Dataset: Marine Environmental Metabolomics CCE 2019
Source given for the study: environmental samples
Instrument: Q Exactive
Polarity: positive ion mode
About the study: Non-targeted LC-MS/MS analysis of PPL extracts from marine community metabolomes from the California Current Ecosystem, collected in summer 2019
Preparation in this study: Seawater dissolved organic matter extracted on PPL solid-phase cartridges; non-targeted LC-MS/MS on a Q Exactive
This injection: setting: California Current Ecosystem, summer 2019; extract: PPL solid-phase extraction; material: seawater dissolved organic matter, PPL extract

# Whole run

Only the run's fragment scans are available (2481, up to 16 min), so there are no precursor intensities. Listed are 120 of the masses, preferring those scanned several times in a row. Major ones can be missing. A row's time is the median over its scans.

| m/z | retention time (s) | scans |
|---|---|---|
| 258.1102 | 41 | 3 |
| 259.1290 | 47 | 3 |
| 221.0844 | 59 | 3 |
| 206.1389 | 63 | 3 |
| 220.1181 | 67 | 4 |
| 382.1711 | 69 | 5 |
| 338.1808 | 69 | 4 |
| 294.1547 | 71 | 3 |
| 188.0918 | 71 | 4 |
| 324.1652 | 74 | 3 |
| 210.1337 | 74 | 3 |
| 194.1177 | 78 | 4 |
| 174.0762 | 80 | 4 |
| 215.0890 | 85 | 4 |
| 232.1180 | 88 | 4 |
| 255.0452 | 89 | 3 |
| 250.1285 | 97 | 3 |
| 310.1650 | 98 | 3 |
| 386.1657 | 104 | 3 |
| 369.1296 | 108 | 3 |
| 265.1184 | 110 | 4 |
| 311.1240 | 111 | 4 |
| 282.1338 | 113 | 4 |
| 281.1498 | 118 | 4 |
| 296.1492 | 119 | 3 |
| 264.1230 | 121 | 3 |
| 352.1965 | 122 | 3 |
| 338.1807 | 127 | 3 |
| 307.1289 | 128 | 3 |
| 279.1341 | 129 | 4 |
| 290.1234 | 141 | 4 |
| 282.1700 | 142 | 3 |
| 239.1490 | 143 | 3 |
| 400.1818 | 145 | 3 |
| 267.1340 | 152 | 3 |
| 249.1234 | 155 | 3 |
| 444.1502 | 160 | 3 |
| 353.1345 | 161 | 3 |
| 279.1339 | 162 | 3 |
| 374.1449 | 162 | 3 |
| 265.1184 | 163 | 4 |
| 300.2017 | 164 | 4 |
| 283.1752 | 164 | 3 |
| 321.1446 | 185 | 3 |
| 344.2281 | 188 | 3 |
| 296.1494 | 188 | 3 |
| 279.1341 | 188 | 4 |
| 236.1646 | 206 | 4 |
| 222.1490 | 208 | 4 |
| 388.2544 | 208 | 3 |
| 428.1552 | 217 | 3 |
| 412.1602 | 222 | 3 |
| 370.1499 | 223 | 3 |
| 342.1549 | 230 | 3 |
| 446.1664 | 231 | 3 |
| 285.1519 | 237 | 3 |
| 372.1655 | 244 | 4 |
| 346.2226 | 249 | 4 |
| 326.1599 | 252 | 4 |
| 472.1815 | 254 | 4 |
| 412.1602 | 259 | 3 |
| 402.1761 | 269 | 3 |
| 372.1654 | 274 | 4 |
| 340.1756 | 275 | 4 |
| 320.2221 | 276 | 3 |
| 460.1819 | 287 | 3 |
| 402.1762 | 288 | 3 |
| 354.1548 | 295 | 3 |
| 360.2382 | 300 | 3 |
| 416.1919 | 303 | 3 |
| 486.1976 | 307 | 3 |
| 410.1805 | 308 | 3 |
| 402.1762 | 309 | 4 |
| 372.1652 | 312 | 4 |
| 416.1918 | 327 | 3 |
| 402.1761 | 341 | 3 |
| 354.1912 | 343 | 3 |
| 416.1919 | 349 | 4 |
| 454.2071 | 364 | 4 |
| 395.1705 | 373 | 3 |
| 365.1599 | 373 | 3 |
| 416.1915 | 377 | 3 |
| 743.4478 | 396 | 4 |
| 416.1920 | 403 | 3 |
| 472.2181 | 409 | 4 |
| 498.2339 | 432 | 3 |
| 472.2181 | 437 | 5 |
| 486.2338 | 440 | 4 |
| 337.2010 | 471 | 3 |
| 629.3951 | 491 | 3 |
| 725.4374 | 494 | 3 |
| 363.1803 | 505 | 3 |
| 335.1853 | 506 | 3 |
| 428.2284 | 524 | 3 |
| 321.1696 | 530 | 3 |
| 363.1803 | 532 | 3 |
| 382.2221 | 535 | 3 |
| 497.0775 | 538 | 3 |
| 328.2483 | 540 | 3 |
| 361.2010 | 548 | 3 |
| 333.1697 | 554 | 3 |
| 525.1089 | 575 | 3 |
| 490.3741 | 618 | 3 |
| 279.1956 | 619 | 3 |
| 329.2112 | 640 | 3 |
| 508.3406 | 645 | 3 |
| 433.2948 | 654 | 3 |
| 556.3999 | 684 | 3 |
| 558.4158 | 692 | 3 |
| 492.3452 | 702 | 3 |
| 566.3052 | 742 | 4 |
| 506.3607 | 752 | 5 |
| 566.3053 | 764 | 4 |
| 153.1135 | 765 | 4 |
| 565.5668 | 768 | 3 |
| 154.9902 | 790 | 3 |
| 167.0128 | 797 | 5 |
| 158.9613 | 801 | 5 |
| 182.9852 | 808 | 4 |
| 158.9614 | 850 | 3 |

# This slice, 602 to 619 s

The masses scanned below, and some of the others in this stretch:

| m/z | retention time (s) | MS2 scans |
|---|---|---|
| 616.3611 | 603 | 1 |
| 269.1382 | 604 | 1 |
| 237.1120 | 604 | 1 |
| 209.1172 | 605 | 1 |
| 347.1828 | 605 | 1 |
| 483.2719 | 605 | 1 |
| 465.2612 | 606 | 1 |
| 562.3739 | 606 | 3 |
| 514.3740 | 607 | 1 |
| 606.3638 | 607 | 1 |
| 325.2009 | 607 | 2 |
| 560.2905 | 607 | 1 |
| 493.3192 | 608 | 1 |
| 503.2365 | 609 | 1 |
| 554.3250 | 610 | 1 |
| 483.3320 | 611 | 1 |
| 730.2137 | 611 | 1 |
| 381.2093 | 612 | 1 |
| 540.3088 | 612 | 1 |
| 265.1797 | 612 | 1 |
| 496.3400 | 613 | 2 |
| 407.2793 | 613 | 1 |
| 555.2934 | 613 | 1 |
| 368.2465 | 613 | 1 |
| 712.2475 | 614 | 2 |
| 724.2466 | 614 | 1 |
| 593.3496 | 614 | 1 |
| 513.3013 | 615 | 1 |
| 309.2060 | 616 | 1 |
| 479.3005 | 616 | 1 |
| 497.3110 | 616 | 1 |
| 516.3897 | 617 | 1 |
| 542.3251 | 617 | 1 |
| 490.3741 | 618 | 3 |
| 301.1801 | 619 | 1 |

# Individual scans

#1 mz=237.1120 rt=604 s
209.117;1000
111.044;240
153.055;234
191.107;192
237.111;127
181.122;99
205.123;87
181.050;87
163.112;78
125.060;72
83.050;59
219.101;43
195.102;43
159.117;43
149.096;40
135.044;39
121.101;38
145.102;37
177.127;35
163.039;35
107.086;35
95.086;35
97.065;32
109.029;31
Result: Composition C13H17O4+; not identified further.
Fragment ions:
237.111 = C13H17O4+ precursor
219.101 = C13H15O3+ (H2O lost)
209.117 = C12H17O3+ (CO lost)
195.102 = C11H15O3+ (C2H2O lost)
191.107 = C12H15O2+ (CH2O2 lost)
181.122 = C11H17O2+ (C2O2 lost)
181.050 = C9H9O4+ (C4H8 lost)
163.112 = C11H15O+ (C2H2O3 lost)
159.117 = C12H15+ (CH2O4 lost)
153.055 = C8H9O3+ (C5H8O lost)
149.096 = C10H13O+ (C3H4O3 lost)
125.060 = C7H9O2+ (C6H8O2 lost)
111.044 = C6H7O2+ (C7H10O2 lost)
83.050 = C5H7O+ (C8H10O3 lost)

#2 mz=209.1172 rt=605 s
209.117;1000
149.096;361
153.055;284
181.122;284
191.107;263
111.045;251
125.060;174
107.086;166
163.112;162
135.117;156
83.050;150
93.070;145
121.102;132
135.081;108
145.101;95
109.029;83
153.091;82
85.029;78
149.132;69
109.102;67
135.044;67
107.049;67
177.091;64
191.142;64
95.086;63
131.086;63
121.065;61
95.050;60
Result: Composition C12H17O3+; not identified further.
Fragment ions:
209.117 = C12H17O3+ precursor
191.107 = C12H15O2+ (H2O lost)
181.122 = C11H17O2+ (CO lost)
177.091 = C11H13O2+ (CH4O lost)
163.112 = C11H15O+ (CH2O2 lost)
153.091 = C9H13O2+ (C3H4O lost)
153.055 = C8H9O3+ (C4H8 lost)
149.096 = C10H13O+ (C2H4O2 lost)
145.101 = C11H13+ (CH2O2 + H2O lost)
135.117 = C10H15+ (C2H2O3 lost)
135.081 = C9H11O+ (C3H6O2 lost)
135.044 = C8H7O2+ (C4H10O lost)
131.086 = C10H11+ (C2H6O3 lost)
125.060 = C7H9O2+ (C5H8O lost)
121.102 = C9H13+ (C3H4O3 lost)
121.065 = C8H9O+ (C4H8O2 lost)
111.045 = C6H7O2+ (C6H10O lost)
109.102 = C8H13+ (C4H4O3 lost)
109.029 = C6H5O2+ (C6H12O lost)
107.086 = C8H11+ (C4H6O3 lost)
107.049 = C7H7O+ (C5H10O2 lost)
95.086 = C7H11+ (C5H6O3 lost)
95.050 = C6H7O+ (C6H10O2 lost)
93.070 = C7H9+ (C5H8O3 lost)
85.029 = C4H5O2+ (C8H12O lost)
83.050 = C5H7O+ (C7H10O2 lost)

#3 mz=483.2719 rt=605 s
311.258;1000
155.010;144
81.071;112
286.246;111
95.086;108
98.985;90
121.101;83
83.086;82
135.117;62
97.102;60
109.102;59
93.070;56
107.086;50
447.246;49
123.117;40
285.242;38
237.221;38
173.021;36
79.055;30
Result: Likely formula C22H43O9P ([M+H]+, ion C22H44O9P+). Class: Glycerophospholipids.
Fragment ions:
311.258 = C19H35O3+ (C3H9O6P lost)
155.010 = C3H8O5P+
135.117 = C10H15+
123.117 = C9H15+
121.101 = C9H13+
109.102 = C8H13+
107.086 = C8H11+
98.985 = H4O4P+
97.102 = C7H13+
95.086 = C7H11+
93.070 = C7H9+
83.086 = C6H11+
81.071 = C6H9+

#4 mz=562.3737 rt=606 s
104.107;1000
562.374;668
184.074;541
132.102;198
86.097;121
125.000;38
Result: Tentative formulas, best first: C32H52NO7+, score 0.82. Under C32H52NO7+: fragment formulas: 132.102 C6H14NO2+, 104.107 C5H14NO+, 86.097 C5H12N+.

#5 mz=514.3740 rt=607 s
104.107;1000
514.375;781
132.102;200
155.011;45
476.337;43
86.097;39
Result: Tentatively LDGCC 18:2, CCCCCC=CCC=CCCCCCCCC(=O)OCC(O)COC(OCC[N+](C)(C)C)C(=O)[O-] or a related isomer (C28H51NO7, [M+H]+). Class: Fatty Acyls.
Fragment ions:
514.375 = C28H52NO7+ precursor
132.102 = C6H14NO2+
104.107 = C5H14NO+

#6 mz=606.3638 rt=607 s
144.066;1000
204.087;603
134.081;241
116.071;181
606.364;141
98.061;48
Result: Small ions: 144.066 C6H10NO3+, 134.081 C5H12NO3+, 116.071 C5H10NO2+. Tentative formulas, best first: C33H52NO9+, score 0.81.

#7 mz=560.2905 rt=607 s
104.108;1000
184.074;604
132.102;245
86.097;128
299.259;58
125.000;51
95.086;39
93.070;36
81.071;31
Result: Small ions: 132.102 C6H14NO2+, 104.108 C5H14NO+, 86.097 C5H12N+. Commonly read as 104.108 (choline), though other structures fit. Tentative formulas, best first: C27H48NO7P2+, score 0.31.

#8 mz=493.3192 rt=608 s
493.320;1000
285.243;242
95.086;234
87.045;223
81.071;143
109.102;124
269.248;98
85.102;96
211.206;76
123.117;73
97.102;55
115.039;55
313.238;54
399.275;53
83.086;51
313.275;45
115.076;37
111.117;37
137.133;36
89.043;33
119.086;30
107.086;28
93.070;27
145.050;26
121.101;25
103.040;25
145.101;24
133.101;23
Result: Tentative formulas, best first: C25H49O7S+, score 0.82. The first would be C25H48O7S as [M+H]+. Under C25H49O7S+: fragments: 399.275 C22H39O6+, 313.275 C19H37O3+, 313.238 C18H33O4+, 285.243 C17H33O3+, 269.248 C17H33O2+, 211.206 C14H27O+, 145.101 C11H13+, 145.050 C6H9O4+, 137.133 C10H17+, 133.101 C10H13+, 123.117 C9H15+, 121.101 C9H13+, 119.086 C9H11+, 115.076 C6H11O2+, 115.039 C5H7O3+, 111.117 C8H15+, 109.102 C8H13+, 107.086 C8H11+, 103.040 C4H7O3+, 97.102 C7H13+, 95.086 C7H11+, 93.070 C7H9+, 89.043 C4H9S+, 87.045 C4H7O2+, 85.102 C6H13+, 83.086 C6H11+, 81.071 C6H9+.

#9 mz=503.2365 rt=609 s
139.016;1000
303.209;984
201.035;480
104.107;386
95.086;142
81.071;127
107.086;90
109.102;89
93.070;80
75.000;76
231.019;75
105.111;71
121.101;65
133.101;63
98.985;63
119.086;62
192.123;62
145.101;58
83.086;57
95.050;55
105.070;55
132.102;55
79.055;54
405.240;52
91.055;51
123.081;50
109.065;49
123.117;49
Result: Ion formula probably C22H41NaO9P+. This ion alone may not settle the call.
Fragment ions:
405.240 = C18H39NaO6P+ (C4H2O3 lost)
145.101 = C11H13+
133.101 = C10H13+
123.117 = C9H15+
123.081 = C8H11O+
121.101 = C9H13+
119.086 = C9H11+
109.102 = C8H13+
109.065 = C7H9O+
107.086 = C8H11+
105.070 = C8H9+
95.086 = C7H11+
95.050 = C6H7O+
93.070 = C7H9+
91.055 = C7H7+
83.086 = C6H11+
81.071 = C6H9+
79.055 = C6H7+

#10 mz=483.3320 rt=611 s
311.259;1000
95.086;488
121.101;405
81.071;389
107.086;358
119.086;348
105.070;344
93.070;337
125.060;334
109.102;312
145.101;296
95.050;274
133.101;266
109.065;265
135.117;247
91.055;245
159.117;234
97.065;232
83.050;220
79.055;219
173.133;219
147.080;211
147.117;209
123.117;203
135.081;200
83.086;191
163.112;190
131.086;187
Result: Tentative formulas, best first: C27H47O7+, score 0.87. The first would be C27H46O7 as [M+H]+. Under C27H47O7+: fragment formulas: 311.259 C19H35O3+, 173.133 C13H17+, 163.112 C11H15O+, 159.117 C12H15+, 147.117 C11H15+, 147.080 C10H11O+, 145.101 C11H13+, 135.117 C10H15+, 135.081 C9H11O+, 133.101 C10H13+, 131.086 C10H11+, 125.060 C7H9O2+, 123.117 C9H15+, 121.101 C9H13+, 119.086 C9H11+, 109.102 C8H13+, 109.065 C7H9O+, 107.086 C8H11+, 105.070 C8H9+, 97.065 C6H9O+, 95.086 C7H11+, 95.050 C6H7O+, 93.070 C7H9+, 91.055 C7H7+, 83.086 C6H11+, 83.050 C5H7O+, 81.071 C6H9+, 79.055 C6H7+.

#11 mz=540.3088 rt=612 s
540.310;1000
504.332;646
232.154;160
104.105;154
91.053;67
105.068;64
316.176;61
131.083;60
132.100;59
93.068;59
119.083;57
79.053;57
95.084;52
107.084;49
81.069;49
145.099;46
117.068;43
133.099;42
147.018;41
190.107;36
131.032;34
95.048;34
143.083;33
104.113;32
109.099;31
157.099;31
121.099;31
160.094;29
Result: Ion formula probably C28H47NO7P+. A better scan would help confirm this.

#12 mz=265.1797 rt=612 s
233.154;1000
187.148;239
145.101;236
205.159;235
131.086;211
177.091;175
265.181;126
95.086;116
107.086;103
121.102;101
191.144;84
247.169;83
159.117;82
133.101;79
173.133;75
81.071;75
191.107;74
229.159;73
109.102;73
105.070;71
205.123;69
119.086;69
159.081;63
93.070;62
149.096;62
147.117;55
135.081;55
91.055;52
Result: Likely formula C16H24O3 ([M+H]+, ion C16H25O3+).
Fragment ions:
265.181 = C16H25O3+ precursor
233.154 = C15H21O2+ (CH4O lost)
229.159 = C16H21O+ (2 H2O lost)
205.159 = C14H21O+ (C2H4O2 lost)
205.123 = C13H17O2+ (C3H8O lost)
191.144 = C13H19O+ (C3H6O2 lost)
191.107 = C12H15O2+ (C4H10O lost)
187.148 = C14H19+ (C2H6O3 lost)
177.091 = C11H13O2+ (C5H12O lost)
173.133 = C13H17+ (C3H8O3 lost)
159.117 = C12H15+ (C4H10O3 lost)
149.096 = C10H13O+ (C6H12O2 lost)
147.117 = C11H15+ (C5H10O3 lost)
145.101 = C11H13+ (C5H12O3 lost)
135.081 = C9H11O+ (C7H14O2 lost)
133.101 = C10H13+ (C6H12O3 lost)
131.086 = C10H11+ (C6H14O3 lost)
121.102 = C9H13+ (C7H12O3 lost)
119.086 = C9H11+ (C7H14O3 lost)
109.102 = C8H13+ (C8H12O3 lost)
107.086 = C8H11+ (C8H14O3 lost)
105.070 = C8H9+ (C8H16O3 lost)
95.086 = C7H11+ (C9H14O3 lost)
93.070 = C7H9+ (C9H16O3 lost)
91.055 = C7H7+ (C9H18O3 lost)
81.071 = C6H9+ (C10H16O3 lost)

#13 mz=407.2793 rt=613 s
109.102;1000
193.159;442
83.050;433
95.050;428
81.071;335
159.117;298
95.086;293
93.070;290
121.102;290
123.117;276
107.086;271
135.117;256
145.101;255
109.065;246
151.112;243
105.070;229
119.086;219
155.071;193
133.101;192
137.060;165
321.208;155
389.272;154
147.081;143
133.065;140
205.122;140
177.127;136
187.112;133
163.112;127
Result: Composition C24H39O5+; not identified further.
Fragment ions:
321.208 = C19H29O4+ (C5H10O lost)
205.122 = C13H17O2+
193.159 = C13H21O+
187.112 = C13H15O+
177.127 = C12H17O+
163.112 = C11H15O+
159.117 = C12H15+
155.071 = C8H11O3+
151.112 = C10H15O+
147.081 = C10H11O+
145.101 = C11H13+
137.060 = C8H9O2+
135.117 = C10H15+
133.101 = C10H13+
133.065 = C9H9O+
123.117 = C9H15+
121.102 = C9H13+
119.086 = C9H11+
109.102 = C8H13+
109.065 = C7H9O+
107.086 = C8H11+
105.070 = C8H9+
95.086 = C7H11+
95.050 = C6H7O+
93.070 = C7H9+
83.050 = C5H7O+
81.071 = C6H9+

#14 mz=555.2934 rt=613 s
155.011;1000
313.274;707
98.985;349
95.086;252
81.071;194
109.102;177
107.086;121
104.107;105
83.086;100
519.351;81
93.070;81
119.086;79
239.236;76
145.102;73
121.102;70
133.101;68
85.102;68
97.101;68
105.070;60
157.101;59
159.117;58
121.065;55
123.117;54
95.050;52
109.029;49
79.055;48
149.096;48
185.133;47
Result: Likely the lipid LPI 16:0 (C25H49O12P, [M+H-H2O]+).
Fragment ions:
313.274 = C19H37O3+
185.133 = C14H17+
159.117 = C12H15+
157.101 = C12H13+
155.011 = C3H8O5P+
149.096 = C10H13O+
145.102 = C11H13+
133.101 = C10H13+
123.117 = C9H15+
121.102 = C9H13+
121.065 = C8H9O+
119.086 = C9H11+
109.102 = C8H13+
109.029 = C6H5O2+
107.086 = C8H11+
105.070 = C8H9+
98.985 = H4O4P+
97.101 = C7H13+
95.086 = C7H11+
95.050 = C6H7O+
93.070 = C7H9+
85.102 = C6H13+
83.086 = C6H11+
81.071 = C6H9+
79.055 = C6H7+

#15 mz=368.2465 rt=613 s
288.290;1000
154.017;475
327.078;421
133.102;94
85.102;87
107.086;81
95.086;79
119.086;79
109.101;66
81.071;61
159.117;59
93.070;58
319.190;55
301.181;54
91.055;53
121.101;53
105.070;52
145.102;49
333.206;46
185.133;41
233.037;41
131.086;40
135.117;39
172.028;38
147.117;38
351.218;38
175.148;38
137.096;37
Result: Losses from the precursor: SO3 to 288.290. Small ions: 133.102 C10H13+, 121.101 C9H13+, 119.086 C9H11+, 109.101 C8H13+, 107.086 C8H11+, 105.070 C8H9+, 95.086 C7H11+, 93.070 C7H9+, 91.055 C7H7+, 85.102 C6H13+, 81.071 C6H9+.

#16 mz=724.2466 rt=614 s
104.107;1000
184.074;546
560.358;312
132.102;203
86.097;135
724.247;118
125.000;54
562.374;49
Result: Small ions: 132.102 C6H14NO2+, 104.107 C5H14NO+, 86.097 C5H12N+. Commonly read as 104.107 (choline), though other structures fit.

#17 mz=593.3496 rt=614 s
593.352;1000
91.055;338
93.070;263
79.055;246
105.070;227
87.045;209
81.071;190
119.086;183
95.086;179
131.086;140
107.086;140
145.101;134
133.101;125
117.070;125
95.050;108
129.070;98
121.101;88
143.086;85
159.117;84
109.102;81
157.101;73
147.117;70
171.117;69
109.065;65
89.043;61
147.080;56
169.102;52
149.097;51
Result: Small ions: 169.102 C13H13+, 159.117 C12H15+, 157.101 C12H13+, 149.097 C10H13O+, 147.117 C11H15+, 145.101 C11H13+, 143.086 C11H11+, 133.101 C10H13+, 131.086 C10H11+, 129.070 C10H9+, 121.101 C9H13+, 119.086 C9H11+, 117.070 C9H9+, 109.102 C8H13+, 109.065 C7H9O+, 107.086 C8H11+, 105.070 C8H9+, 95.086 C7H11+, 95.050 C6H7O+, 93.070 C7H9+, 91.055 C7H7+, 87.045 C4H7O2+, 81.071 C6H9+, 79.055 C6H7+. Commonly read as 91.055 (benzyl or tropylium), though other structures fit.

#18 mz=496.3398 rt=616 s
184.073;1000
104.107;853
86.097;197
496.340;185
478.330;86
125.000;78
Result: Level 3: LPC 16:0 | C24H50NO7P | [M+H]+.
Fragment ions:
496.340 = C24H51NO7P+ precursor
478.330 = C24H49NO6P+ (H2O lost)
184.073 = C5H15NO4P+
125.000 = C2H6O4P+
104.107 = C5H14NO+
86.097 = C5H12N+

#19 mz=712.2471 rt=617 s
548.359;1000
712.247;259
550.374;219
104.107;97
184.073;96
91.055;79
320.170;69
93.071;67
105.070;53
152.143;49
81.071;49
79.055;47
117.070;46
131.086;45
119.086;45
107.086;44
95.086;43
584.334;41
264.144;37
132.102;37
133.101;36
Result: Small ions: 105.070 C8H9+, 104.107 C5H14NO+, 93.071 C7H9+, 91.055 C7H7+.

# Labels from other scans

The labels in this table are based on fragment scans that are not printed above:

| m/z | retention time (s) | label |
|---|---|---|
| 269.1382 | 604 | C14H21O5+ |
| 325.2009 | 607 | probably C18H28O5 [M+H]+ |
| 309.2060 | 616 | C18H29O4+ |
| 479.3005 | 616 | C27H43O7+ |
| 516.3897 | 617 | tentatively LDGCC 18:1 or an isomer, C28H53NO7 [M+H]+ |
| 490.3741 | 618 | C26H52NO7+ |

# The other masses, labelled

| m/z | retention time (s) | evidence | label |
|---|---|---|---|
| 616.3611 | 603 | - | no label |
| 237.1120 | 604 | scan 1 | C13H17O4+ |
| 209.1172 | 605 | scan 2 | C12H17O3+ |
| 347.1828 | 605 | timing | probably [M+Na]+ of the molecule that gives 325.2009 (C18H28O5) |
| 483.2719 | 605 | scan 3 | probably C22H43O9P [M+H]+ |
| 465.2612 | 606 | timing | probably [M+H-H2O]+ of the molecule that gives 483.2719 (C22H43O9P) |
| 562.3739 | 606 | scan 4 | no label |
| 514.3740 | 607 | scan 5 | tentatively LDGCC 18:2 or an isomer, C28H51NO7 [M+H]+ |
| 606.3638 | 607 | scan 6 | no label |
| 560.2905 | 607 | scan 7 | no label |
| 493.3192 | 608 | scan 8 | no label |
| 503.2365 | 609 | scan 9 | tentatively C22H41NaO9P+ |
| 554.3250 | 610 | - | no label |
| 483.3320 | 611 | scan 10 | no label |
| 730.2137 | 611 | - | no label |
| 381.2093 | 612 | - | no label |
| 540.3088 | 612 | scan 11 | tentatively C28H47NO7P+ |
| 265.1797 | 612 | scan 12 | probably C16H24O3 [M+H]+ |
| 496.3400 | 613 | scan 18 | LPC 16:0, C24H50NO7P [M+H]+ |
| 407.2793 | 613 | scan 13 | C24H39O5+ |
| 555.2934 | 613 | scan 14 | likely LPI 16:0, C25H49O12P [M+H-H2O]+ |
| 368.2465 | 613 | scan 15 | no label |
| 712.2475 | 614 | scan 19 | no label |
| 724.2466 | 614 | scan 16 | no label |
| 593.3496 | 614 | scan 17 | no label |
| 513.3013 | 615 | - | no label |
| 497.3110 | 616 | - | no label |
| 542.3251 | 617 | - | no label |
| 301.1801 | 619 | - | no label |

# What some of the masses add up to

- At 605 s, 2 masses probably come from one molecule, C22H43O9P: 483.2719 [M+H]+ and 465.2612 [M+H-H2O]+.
- At 607 s, 2 masses probably come from one molecule, C18H28O5: 325.2009 [M+H]+ and 347.1828 [M+Na]+.